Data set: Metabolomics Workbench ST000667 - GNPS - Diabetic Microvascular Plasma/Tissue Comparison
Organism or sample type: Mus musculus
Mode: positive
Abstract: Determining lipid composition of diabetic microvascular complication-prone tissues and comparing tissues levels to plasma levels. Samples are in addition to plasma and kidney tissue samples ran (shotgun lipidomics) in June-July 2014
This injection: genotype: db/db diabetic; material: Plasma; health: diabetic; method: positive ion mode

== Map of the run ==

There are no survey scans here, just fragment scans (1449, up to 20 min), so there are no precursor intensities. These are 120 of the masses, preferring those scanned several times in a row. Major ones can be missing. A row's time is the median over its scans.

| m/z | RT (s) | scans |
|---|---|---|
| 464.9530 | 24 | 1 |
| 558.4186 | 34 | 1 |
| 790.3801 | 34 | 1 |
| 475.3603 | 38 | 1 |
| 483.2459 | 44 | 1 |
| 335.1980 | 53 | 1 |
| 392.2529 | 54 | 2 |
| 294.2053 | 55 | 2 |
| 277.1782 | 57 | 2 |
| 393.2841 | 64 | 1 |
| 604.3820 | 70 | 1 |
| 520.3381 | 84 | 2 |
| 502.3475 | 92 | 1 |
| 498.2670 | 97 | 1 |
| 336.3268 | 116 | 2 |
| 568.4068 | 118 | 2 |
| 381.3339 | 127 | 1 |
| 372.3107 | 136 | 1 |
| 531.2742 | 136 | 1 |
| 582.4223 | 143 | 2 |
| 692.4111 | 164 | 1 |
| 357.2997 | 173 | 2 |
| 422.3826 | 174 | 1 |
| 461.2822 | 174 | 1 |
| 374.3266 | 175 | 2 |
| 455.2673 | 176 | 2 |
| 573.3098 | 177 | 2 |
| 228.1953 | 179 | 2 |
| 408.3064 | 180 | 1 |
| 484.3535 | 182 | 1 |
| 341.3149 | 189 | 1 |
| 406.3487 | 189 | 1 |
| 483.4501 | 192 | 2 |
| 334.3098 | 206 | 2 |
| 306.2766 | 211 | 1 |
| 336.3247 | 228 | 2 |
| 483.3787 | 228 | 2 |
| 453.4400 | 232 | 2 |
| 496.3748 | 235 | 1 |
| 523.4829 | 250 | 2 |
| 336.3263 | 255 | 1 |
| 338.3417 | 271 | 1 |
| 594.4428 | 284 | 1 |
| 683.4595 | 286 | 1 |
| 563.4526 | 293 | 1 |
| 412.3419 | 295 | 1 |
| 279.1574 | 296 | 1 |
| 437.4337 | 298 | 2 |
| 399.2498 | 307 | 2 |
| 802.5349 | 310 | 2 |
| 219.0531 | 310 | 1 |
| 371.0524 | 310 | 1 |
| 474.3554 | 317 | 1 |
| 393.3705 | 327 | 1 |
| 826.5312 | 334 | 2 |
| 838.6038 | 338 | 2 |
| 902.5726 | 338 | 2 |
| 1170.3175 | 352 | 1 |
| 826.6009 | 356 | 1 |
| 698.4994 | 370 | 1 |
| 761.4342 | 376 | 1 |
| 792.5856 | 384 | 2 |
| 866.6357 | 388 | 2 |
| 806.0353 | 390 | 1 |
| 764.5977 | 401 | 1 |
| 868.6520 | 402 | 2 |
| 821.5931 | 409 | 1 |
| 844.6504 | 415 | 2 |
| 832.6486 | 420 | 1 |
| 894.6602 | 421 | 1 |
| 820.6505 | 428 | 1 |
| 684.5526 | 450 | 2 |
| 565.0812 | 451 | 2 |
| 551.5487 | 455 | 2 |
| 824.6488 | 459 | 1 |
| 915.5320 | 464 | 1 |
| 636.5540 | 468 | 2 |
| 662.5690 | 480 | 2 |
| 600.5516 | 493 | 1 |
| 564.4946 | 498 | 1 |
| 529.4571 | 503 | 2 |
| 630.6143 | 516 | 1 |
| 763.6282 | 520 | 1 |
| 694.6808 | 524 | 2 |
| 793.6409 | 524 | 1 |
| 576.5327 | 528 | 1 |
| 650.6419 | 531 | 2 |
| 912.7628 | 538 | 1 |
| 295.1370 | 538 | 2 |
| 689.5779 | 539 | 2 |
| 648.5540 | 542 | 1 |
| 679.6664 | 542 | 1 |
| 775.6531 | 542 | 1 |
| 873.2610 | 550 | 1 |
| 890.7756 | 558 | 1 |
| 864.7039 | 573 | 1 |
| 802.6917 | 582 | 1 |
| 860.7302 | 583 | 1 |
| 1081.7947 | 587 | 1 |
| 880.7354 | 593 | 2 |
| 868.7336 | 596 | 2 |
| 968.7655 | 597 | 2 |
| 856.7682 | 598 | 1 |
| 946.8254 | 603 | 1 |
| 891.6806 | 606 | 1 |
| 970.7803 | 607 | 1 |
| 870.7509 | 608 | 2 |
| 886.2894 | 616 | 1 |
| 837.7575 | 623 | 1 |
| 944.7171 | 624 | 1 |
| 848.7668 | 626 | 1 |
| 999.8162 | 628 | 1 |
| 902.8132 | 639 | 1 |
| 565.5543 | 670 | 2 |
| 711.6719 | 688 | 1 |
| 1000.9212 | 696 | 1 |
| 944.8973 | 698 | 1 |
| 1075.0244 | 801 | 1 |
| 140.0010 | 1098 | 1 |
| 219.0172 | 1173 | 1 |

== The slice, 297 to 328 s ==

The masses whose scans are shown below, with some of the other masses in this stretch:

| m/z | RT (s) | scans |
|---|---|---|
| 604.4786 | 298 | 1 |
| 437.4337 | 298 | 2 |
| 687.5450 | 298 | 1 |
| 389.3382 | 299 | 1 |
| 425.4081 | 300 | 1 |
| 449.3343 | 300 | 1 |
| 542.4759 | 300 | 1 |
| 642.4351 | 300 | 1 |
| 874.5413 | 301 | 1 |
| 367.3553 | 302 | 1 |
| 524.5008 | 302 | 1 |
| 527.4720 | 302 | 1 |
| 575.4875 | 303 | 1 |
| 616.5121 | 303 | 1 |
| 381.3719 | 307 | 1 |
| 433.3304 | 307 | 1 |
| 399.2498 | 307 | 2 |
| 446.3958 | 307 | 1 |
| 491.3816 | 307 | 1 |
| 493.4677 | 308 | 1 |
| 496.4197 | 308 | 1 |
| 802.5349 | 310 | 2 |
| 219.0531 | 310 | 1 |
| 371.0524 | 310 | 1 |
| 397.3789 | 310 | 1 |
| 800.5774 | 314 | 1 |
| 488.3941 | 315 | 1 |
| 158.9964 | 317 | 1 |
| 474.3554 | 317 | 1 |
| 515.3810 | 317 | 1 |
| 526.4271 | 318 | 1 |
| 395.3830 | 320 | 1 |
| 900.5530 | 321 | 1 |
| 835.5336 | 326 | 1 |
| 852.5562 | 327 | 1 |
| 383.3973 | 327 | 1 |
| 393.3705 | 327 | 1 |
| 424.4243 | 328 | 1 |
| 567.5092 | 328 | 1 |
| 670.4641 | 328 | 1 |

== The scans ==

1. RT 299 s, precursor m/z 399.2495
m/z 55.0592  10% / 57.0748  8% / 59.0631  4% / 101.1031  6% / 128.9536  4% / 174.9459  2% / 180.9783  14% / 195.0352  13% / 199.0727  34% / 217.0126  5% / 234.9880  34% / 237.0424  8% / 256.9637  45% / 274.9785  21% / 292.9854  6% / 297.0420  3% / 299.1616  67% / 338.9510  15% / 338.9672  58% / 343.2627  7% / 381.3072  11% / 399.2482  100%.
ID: Tentatively Tri(butoxyethyl)phosphate, CCCCOCCOP(=O)(OCCOCCCC)OCCOCCCC or a related isomer (C18H39O7P, [M+H]+).

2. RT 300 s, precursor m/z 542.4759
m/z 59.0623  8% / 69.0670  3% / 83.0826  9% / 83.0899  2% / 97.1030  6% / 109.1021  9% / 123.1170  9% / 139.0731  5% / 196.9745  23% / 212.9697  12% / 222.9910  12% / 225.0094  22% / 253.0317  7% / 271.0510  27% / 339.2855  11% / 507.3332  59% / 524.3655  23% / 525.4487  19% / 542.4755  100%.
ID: By mass alone: 123.1170 C9H15+, 109.1021 C8H13+.

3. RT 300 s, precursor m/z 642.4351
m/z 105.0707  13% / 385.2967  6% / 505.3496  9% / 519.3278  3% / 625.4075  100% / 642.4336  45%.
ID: Tentative composition C38H60NO7+.
Ranked candidates for C38H56O7 [M+NH4]+:
CCCCCCCCCCCCCCCC(=O)OCC(O)C1OC(c2ccc(C)cc2)OC2COC(c3ccc(C)cc3)OC21 (in silico) 0.10
other 0.90
Peaks:
m/z 105.0707 C8H9+
m/z 385.2967 C22H41O5+
m/z 505.3496 C30H49O6+
m/z 625.4075 C38H57O7+ loss of NH3
m/z 642.4336 C38H60NO7+ precursor

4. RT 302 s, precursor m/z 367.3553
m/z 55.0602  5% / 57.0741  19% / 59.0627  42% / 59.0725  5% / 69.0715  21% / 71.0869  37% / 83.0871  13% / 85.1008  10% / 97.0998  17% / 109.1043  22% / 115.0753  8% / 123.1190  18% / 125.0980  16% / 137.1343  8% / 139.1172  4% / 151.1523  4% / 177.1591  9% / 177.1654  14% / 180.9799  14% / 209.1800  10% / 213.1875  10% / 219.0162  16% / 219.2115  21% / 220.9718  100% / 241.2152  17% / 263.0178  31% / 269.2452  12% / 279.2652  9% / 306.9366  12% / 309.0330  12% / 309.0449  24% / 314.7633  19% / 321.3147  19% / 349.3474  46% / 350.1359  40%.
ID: Precursor loses H2O to 349.3474, C2H6O to 321.3147. By mass alone: 85.1008 C6H13+.

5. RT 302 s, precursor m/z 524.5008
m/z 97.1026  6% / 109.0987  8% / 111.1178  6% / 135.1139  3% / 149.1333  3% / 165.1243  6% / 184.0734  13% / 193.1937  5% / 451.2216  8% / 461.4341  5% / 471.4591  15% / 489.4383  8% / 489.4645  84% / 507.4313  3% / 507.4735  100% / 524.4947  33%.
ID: Precursor loses H2O + NH3 to 489.4645. By mass alone: 111.1178 C8H15+.

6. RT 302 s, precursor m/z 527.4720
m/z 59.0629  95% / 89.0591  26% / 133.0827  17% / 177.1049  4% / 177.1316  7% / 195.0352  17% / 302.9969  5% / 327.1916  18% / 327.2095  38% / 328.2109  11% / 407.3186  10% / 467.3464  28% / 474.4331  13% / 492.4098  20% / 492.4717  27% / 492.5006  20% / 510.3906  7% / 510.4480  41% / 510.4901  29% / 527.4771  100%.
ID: Precursor loses NH3 to 510.4480. By mass alone: 89.0591 C4H9O2+. Commonly read as 89.0591 (polyethylene glycol unit), though other structures fit.

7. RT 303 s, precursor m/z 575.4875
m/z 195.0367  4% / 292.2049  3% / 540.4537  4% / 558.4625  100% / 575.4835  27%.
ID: Tentative composition C34H63N4O3+.
Peaks:
m/z 558.4625 C34H60N3O3+ loss of NH3
m/z 575.4835 C34H63N4O3+ precursor

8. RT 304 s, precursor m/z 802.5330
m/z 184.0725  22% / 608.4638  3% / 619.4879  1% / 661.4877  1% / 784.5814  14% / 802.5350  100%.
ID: PC 38:8, C46H76NO8P, [M+H]+; phosphatidylcholine by its class-specific fragments.
Peaks:
m/z 184.0725 C5H15NO4P+
m/z 802.5350 C46H77NO8P+ precursor

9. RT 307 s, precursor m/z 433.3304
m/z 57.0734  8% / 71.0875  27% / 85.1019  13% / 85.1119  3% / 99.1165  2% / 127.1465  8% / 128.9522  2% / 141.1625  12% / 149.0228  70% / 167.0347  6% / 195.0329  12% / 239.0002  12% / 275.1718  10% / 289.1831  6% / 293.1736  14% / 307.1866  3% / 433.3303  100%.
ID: Likely formula C27H44O4 ([M+H]+, ion C27H45O4+). A better scan would help confirm this.
Ranked candidates for C27H44O4 [M+H]+:
2-O-decyl 1-O-nonyl benzene-1,2-dicarboxylate, CCCCCCCCCCOC(=O)c1ccccc1C(=O)OCCCCCCCCC 0.06
C=CC(C)(C)OC(=O)C(C)C1CCC2C3C(O)CC4CC(O)CCC4(C)C3CCC12C 0.04
other 0.90
Peaks:
m/z 85.1019 C6H13+
m/z 149.0228 C8H5O3+
m/z 167.0347 C8H7O4+
m/z 293.1736 C17H25O4+
m/z 433.3303 C27H45O4+ precursor

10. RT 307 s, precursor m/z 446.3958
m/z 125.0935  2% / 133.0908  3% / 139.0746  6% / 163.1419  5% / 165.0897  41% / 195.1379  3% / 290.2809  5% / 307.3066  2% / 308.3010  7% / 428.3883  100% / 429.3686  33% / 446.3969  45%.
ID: Tentative composition C29H52NO2+. A better scan would help confirm this.
Peaks:
m/z 139.0746 C8H11O2+
m/z 428.3883 C29H50NO+ loss of H2O
m/z 446.3969 C29H52NO2+ precursor

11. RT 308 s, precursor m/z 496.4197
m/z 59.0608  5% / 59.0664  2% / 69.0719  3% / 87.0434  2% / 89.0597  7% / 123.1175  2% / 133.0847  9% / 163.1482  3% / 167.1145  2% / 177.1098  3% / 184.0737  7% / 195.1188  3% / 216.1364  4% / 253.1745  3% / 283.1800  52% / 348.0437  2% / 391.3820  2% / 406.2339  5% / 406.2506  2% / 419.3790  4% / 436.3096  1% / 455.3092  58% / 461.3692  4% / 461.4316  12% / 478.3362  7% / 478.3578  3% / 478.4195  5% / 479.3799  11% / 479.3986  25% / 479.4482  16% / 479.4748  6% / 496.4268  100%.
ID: By mass alone: 163.1482 C12H19+, 89.0597 C4H9O2+, 59.0608 C2H7N2+.

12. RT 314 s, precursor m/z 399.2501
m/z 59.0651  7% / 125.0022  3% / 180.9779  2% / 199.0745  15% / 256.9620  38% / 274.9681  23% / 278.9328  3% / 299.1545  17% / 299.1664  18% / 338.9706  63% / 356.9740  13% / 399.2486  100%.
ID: Tentative composition C18H40O7P+. Some main peaks are unassigned, so the spectrum may be mixed.

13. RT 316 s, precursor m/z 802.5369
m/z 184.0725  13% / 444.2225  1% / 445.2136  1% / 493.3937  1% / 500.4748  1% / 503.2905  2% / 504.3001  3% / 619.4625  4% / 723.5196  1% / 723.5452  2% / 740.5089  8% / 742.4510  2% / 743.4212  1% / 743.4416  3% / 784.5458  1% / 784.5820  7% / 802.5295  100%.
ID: Fragments are those of a phosphatidylcholine. Mass fits PC 38:8, C46H76NO8P, as [M+H]+.
Peaks:
m/z 184.0725 C5H15NO4P+
m/z 445.2136 C25H34O5P+
m/z 503.2905 C29H44O5P+
m/z 504.3001 C29H45O5P+•
m/z 802.5295 C46H77NO8P+ precursor

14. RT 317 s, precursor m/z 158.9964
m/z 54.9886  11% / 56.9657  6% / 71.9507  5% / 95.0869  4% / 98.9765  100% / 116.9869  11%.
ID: Reads as inorganic or metal-containing ion.

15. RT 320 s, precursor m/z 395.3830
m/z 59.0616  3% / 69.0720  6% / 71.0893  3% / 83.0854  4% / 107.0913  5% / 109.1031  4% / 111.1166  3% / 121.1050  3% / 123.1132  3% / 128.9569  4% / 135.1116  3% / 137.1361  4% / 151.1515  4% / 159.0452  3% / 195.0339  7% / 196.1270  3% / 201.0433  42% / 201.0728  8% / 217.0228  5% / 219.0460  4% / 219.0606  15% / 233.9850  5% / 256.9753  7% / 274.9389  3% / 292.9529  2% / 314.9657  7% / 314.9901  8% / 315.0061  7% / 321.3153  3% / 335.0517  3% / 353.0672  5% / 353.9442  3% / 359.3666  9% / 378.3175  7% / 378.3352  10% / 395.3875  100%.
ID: By mass alone: 111.1166 C8H15+, 83.0854 C6H11+.

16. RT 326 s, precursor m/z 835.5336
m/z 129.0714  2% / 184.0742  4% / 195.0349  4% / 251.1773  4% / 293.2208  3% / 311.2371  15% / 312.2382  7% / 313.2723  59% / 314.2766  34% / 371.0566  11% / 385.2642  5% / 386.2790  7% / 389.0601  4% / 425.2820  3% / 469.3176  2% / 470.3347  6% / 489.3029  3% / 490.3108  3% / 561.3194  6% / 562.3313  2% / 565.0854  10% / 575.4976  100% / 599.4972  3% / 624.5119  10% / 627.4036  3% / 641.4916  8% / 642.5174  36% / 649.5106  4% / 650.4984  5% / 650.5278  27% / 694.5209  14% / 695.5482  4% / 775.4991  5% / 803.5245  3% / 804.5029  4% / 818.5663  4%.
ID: Tentative composition C43H80O13P+. Another ion of the same compound would help confirm this.
Peaks:
m/z 251.1773 C12H28O3P+
m/z 311.2371 C22H31O+
m/z 313.2723 C19H37O3+
m/z 561.3194 C28H50O9P+
m/z 641.4916 C37H70O6P+
m/z 695.5482 C41H75O8+

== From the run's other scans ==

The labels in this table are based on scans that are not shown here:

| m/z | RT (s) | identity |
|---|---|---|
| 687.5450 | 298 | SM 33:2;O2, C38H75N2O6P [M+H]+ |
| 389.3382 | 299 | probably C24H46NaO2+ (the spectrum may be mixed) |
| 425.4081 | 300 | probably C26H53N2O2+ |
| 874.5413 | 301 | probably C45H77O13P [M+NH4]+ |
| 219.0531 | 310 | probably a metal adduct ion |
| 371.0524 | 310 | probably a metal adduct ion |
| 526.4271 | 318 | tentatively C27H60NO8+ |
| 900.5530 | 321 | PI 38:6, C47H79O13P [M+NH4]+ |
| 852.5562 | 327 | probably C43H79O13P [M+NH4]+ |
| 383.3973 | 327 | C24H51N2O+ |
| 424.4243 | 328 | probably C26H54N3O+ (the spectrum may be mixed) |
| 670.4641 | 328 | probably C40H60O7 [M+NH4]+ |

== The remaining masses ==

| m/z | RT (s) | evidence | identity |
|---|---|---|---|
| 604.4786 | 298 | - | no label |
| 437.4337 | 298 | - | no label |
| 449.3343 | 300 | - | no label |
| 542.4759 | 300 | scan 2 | no label |
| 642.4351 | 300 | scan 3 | tentatively C38H60NO7+ |
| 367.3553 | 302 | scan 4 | no label |
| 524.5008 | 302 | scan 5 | no label |
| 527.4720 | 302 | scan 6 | no label |
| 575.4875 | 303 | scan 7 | tentatively C34H63N4O3+ |
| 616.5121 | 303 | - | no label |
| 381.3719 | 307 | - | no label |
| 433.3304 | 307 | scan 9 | probably C27H44O4 [M+H]+ |
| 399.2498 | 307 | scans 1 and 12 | tentatively Tri(butoxyethyl)phosphate or an isomer, C18H39O7P [M+H]+, usually a lab contaminant |
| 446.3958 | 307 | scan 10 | tentatively C29H52NO2+ |
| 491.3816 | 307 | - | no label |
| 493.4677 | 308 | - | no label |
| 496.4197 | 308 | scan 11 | no label |
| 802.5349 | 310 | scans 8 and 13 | PC 38:8, C46H76NO8P [M+H]+ |
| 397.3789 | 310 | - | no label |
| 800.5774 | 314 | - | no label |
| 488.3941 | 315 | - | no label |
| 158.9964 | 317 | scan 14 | probably an inorganic or metal-containing ion |
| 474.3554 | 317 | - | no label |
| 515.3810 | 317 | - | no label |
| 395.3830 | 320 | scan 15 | no label |
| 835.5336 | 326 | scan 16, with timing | probably [M+H]+ of the molecule that gives 852.5562 (C43H79O13P) |
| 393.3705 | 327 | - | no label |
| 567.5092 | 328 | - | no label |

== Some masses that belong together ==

- At 327 s, 2 masses probably come from one molecule, C43H79O13P: 852.5562 [M+NH4]+ and 835.5336 [M+H]+.